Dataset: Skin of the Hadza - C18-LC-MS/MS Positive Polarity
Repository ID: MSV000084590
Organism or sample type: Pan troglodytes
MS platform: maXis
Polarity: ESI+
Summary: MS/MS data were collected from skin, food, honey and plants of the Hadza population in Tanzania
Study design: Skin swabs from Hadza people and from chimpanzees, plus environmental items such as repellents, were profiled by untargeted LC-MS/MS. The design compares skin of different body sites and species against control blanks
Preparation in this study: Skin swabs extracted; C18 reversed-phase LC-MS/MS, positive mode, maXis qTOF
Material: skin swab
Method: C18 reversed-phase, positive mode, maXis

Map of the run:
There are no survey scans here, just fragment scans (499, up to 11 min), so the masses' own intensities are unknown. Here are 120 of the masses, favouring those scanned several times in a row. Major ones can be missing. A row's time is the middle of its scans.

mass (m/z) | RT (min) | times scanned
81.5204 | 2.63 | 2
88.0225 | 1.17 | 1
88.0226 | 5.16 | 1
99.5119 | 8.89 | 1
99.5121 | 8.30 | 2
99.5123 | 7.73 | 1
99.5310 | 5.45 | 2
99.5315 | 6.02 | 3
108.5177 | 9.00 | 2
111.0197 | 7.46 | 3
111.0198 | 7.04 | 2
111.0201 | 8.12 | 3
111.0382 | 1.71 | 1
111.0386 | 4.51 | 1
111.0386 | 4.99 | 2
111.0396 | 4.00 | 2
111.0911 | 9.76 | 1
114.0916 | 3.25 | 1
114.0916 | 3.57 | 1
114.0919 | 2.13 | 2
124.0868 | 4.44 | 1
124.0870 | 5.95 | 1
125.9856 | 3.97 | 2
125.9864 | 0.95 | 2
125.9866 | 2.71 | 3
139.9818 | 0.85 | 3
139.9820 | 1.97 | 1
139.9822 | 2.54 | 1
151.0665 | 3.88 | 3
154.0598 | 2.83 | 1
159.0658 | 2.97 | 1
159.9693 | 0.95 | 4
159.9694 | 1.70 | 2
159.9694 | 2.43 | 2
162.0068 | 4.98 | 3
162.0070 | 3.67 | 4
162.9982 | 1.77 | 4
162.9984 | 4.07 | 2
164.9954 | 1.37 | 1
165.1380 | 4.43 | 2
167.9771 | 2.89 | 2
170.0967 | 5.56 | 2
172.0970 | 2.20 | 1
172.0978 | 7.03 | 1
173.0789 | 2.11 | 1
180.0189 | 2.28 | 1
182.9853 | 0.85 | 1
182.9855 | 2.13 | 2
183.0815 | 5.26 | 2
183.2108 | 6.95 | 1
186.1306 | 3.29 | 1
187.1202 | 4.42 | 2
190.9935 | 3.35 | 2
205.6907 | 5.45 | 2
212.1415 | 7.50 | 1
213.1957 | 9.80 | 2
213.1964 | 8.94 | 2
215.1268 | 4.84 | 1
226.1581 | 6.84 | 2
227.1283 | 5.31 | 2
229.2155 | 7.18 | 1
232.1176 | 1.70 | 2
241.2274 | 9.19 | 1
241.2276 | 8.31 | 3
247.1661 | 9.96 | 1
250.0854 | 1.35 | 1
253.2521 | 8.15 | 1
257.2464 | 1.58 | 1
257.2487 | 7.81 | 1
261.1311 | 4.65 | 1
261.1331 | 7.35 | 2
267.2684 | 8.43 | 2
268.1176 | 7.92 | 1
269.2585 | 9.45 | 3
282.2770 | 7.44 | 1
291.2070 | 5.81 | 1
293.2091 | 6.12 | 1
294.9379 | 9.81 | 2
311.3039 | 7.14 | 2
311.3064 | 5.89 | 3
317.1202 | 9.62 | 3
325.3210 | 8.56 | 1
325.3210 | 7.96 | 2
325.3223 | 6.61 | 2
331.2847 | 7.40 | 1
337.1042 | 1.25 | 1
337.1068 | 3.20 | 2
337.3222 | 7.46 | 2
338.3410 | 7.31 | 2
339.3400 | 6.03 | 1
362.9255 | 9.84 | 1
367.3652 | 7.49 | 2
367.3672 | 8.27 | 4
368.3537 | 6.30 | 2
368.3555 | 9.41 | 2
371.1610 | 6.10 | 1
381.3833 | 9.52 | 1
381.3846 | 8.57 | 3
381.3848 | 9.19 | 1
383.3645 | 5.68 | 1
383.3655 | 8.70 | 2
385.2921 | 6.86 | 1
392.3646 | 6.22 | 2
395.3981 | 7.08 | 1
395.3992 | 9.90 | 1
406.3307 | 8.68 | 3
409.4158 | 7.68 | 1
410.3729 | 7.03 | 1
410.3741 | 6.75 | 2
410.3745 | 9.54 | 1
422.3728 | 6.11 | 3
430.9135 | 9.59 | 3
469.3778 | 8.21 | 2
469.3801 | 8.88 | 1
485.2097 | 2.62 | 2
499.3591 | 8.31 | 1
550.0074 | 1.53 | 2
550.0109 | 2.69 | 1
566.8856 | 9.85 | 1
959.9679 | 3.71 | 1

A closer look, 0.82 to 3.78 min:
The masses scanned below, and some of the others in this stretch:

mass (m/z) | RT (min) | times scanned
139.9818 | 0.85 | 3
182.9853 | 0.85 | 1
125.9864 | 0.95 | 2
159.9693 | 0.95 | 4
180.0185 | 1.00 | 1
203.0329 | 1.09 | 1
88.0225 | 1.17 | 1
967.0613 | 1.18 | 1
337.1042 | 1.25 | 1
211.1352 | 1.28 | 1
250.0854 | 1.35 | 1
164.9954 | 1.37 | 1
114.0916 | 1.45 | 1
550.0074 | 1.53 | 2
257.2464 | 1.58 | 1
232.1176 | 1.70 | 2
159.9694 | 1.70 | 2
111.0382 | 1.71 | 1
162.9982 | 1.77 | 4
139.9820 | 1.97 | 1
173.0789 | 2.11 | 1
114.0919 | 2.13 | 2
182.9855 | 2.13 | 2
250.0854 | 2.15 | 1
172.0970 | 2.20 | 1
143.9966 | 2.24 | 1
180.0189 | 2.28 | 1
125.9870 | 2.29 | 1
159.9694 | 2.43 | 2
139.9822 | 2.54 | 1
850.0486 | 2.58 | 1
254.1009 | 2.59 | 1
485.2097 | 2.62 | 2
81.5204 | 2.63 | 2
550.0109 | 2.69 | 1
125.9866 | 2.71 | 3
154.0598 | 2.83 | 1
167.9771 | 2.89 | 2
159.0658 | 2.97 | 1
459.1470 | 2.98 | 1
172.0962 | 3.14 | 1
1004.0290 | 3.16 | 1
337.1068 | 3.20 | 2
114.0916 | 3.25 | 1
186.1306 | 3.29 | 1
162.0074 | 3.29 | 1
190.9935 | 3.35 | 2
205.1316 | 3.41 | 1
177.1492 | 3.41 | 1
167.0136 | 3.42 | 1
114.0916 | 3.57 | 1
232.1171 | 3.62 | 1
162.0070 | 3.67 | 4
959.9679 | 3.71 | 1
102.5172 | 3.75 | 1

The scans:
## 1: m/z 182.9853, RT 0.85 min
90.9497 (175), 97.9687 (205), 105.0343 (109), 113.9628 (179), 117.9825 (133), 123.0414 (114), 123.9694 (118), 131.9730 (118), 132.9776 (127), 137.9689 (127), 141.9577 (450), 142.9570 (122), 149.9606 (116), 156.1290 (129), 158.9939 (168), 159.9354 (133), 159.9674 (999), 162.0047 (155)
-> Likely inorganic or metal-containing ion. A better scan would help confirm this. Confidence 0.78.

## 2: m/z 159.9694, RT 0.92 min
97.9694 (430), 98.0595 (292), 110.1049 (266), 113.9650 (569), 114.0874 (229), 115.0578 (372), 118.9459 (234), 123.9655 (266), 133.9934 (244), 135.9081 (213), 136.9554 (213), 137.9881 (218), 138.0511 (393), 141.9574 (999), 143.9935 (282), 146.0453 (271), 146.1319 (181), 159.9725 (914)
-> Likely inorganic or metal-containing ion. A better scan would help confirm this. Confidence 0.78.

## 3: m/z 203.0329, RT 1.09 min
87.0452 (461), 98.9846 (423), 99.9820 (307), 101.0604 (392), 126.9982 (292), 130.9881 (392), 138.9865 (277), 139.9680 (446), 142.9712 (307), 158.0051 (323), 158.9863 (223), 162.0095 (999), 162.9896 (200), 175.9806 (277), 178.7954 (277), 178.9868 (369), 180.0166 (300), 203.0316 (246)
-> Ion formula probably C4H12O7P+. Much of the strong signal is not assigned to this ion.

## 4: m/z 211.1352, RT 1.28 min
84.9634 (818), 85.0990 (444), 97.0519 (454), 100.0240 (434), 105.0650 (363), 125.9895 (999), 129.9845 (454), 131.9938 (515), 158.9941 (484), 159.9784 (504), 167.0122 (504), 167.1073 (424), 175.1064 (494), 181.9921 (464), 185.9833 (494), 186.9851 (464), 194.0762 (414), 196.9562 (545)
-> Formula: undetermined. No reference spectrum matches.

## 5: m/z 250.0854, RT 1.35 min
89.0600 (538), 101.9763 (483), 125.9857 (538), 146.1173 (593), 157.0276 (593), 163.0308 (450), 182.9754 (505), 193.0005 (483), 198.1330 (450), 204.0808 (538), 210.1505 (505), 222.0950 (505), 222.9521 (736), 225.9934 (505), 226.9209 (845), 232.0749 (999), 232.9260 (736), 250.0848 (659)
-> Precursor loses H2O to 232.0749, CH2O2 to 204.0808. Low-mass fragments fit 89.0600 C4H9O2+. Formula: undetermined. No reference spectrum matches.

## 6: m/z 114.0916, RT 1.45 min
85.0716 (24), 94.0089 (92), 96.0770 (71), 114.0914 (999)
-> Ion formula C6H12NO+; adduct and structure open.

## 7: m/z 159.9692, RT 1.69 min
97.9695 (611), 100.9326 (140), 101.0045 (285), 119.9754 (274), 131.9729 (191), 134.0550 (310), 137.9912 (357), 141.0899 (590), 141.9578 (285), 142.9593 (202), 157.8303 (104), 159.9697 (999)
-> Ion formula probably C4H2NO4S+. A better scan would help confirm this.

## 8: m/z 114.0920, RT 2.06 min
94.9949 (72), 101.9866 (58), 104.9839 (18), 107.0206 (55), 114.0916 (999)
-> Ion formula probably C6H12NO+.

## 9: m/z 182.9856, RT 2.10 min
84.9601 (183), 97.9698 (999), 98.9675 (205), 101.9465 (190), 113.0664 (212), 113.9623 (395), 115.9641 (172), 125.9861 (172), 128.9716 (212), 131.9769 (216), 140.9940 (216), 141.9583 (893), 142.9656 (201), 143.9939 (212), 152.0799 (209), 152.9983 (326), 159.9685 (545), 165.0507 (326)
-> Likely inorganic or metal-containing ion. A better scan would help confirm this. Confidence 0.78.

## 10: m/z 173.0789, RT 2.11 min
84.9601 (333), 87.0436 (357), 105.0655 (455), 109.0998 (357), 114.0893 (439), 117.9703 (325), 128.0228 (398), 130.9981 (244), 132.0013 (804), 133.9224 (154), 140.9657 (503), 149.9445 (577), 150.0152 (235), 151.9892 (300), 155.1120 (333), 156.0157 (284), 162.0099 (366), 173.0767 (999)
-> Low-mass fragments fit 105.0655 C3H9N2O2+, 87.0436 C4H7O2+. Formula: undetermined. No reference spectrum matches.

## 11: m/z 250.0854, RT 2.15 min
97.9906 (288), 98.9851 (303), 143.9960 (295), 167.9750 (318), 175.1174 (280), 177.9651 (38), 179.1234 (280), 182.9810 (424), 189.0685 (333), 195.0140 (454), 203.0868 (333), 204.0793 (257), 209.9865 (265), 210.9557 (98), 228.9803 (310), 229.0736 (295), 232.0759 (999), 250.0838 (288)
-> Precursor loses H2O to 232.0759, CH2O2 to 204.0793. Formula: undetermined. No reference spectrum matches.

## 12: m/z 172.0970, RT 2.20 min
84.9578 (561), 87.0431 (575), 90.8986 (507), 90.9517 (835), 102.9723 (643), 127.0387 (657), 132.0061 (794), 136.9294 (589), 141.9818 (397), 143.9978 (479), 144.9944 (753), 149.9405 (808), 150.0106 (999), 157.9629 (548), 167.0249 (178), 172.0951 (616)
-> Ion formula probably C8H14NO3+. A better scan would help confirm this. Much of the strong signal is not assigned to this ion.

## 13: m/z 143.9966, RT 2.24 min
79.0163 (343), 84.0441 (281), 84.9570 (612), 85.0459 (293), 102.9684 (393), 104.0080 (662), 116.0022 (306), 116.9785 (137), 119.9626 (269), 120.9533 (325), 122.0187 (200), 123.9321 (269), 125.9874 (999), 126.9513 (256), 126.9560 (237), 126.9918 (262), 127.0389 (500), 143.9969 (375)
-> Likely inorganic or metal-containing ion. A better scan would help confirm this. Confidence 0.71.

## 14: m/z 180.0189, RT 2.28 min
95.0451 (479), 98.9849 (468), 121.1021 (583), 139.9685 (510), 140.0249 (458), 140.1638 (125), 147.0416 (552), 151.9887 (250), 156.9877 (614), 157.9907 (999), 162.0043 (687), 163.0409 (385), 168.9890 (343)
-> Precursor loses C2H4 to 151.9887. Formula: undetermined. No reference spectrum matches.

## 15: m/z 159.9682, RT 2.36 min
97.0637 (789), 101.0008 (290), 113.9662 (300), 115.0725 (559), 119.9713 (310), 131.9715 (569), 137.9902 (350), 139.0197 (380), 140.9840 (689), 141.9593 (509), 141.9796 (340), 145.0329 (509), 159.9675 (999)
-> Likely inorganic or metal-containing ion. A better scan would help confirm this. Confidence 0.57.

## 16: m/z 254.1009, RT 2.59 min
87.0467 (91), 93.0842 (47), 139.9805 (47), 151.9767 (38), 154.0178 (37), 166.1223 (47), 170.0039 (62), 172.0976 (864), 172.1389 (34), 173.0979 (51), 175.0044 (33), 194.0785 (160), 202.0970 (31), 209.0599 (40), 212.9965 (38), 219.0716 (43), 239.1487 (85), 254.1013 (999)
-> Ion formula probably C10H17NNaO5+. Confidence 0.57.
Annotated peaks: 254.1013 = C10H17NNaO5+ precursor; 194.0785 = C8H13NNaO3+ loss of C2H4O2; 172.0976 = C8H14NO3+ loss of C2H3NaO2
Ranked candidates for C10H17NO5 [M+Na]+: 2-[acetyl(2-acetyloxyethyl)amino]ethyl acetate, CC(=O)OCCN(CCOC(C)=O)C(C)=O: 38%; none of these: 62%

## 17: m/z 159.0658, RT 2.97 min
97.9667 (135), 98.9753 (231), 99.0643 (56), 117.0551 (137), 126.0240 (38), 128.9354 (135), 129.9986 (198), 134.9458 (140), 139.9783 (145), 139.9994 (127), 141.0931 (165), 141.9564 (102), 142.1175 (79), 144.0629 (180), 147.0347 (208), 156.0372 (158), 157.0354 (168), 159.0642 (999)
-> Ion formula probably C7H11O4+. A better scan would help confirm this. Much of the strong signal is not assigned to this ion.

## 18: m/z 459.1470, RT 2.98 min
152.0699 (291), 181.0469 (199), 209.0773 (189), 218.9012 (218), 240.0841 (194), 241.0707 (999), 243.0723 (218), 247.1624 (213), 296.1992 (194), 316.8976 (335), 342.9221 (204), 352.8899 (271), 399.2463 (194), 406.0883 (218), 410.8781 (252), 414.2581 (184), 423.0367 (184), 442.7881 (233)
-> Ion formula probably C18H28NaO12+. This ion alone may not settle the call. Much of the strong signal is not assigned to this ion.

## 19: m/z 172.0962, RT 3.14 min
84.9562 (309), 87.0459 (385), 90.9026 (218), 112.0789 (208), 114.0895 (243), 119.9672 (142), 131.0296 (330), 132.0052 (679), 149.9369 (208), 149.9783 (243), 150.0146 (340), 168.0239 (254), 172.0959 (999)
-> Ion formula probably C8H14NO3+. Possibly formed in the source. Much of the strong signal is not assigned to this ion.

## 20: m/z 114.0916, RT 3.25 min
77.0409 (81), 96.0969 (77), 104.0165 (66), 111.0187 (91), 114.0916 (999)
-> Ion formula C6H12NO+; adduct and structure open.

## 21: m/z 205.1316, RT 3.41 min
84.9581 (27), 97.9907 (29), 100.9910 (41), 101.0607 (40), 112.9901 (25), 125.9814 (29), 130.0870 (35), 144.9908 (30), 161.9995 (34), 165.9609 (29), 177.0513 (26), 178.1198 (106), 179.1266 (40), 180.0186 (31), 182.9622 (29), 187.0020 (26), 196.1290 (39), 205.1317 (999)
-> Ion formula C10H18N2NaO+; adduct and structure open. This ion alone may not settle the call.

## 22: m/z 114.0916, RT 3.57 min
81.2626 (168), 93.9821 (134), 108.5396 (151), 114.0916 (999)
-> Ion formula C6H12NO+; adduct and structure open. A better scan would help confirm this.

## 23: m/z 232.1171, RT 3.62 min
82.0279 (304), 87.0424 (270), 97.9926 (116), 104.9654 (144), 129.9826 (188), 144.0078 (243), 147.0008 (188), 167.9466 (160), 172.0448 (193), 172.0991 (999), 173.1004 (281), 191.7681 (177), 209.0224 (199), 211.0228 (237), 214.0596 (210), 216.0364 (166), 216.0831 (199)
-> Ion formula probably C10H18NO5+. A better scan would help confirm this. Much of the strong signal is not assigned to this ion.

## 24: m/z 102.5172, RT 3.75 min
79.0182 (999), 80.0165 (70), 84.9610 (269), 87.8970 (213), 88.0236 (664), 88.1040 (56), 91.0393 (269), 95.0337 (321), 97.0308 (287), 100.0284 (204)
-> Formula: undetermined. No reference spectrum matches.

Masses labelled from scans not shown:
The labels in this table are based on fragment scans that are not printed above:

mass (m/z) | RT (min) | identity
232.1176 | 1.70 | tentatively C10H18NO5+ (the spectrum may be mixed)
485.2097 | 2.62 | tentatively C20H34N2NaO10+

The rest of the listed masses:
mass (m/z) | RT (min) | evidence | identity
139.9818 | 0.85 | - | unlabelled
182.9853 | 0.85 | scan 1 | probably an inorganic or metal-containing ion
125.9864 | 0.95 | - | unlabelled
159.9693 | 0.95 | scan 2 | probably an inorganic or metal-containing ion
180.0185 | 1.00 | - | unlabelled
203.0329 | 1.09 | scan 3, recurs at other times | tentatively C4H12O7P+ (the spectrum may be mixed) (perhaps background, or a peak's tail)
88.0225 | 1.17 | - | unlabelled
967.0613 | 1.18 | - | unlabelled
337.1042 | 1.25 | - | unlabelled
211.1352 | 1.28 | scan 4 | unlabelled
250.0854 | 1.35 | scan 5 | unlabelled
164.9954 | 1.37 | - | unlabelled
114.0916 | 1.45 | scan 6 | probably C6H12NO+
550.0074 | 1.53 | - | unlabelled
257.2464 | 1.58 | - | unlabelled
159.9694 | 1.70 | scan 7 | tentatively C4H2NO4S+
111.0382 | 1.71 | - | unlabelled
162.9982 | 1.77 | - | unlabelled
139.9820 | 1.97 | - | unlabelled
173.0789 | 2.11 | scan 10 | unlabelled
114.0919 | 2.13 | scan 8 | tentatively C6H12NO+
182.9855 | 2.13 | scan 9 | probably an inorganic or metal-containing ion
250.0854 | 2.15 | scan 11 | unlabelled
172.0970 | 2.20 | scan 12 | tentatively C8H14NO3+ (the spectrum may be mixed)
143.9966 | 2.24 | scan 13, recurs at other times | probably an inorganic or metal-containing ion (perhaps background, or a peak's tail)
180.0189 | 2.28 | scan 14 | unlabelled
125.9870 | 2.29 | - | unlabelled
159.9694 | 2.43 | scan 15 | probably an inorganic or metal-containing ion
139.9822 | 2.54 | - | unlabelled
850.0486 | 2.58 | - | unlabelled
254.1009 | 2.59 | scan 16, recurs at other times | tentatively C10H17NNaO5+ (perhaps background, or a peak's tail)
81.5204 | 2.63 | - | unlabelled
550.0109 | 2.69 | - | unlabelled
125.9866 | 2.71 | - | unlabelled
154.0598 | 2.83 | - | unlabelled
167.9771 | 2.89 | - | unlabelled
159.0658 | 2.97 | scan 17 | tentatively C7H11O4+ (the spectrum may be mixed)
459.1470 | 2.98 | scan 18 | tentatively C18H28NaO12+ (the spectrum may be mixed)
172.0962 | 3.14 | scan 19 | tentatively C8H14NO3+ (the spectrum may be mixed)
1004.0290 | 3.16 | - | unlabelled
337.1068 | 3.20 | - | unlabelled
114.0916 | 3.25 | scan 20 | probably C6H12NO+
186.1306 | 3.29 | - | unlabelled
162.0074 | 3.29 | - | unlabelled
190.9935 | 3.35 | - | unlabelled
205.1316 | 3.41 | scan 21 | probably C10H18N2NaO+
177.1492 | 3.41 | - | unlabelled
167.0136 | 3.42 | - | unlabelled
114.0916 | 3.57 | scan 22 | probably C6H12NO+
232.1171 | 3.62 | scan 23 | tentatively C10H18NO5+ (the spectrum may be mixed)
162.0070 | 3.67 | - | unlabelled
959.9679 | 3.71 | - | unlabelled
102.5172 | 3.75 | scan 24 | unlabelled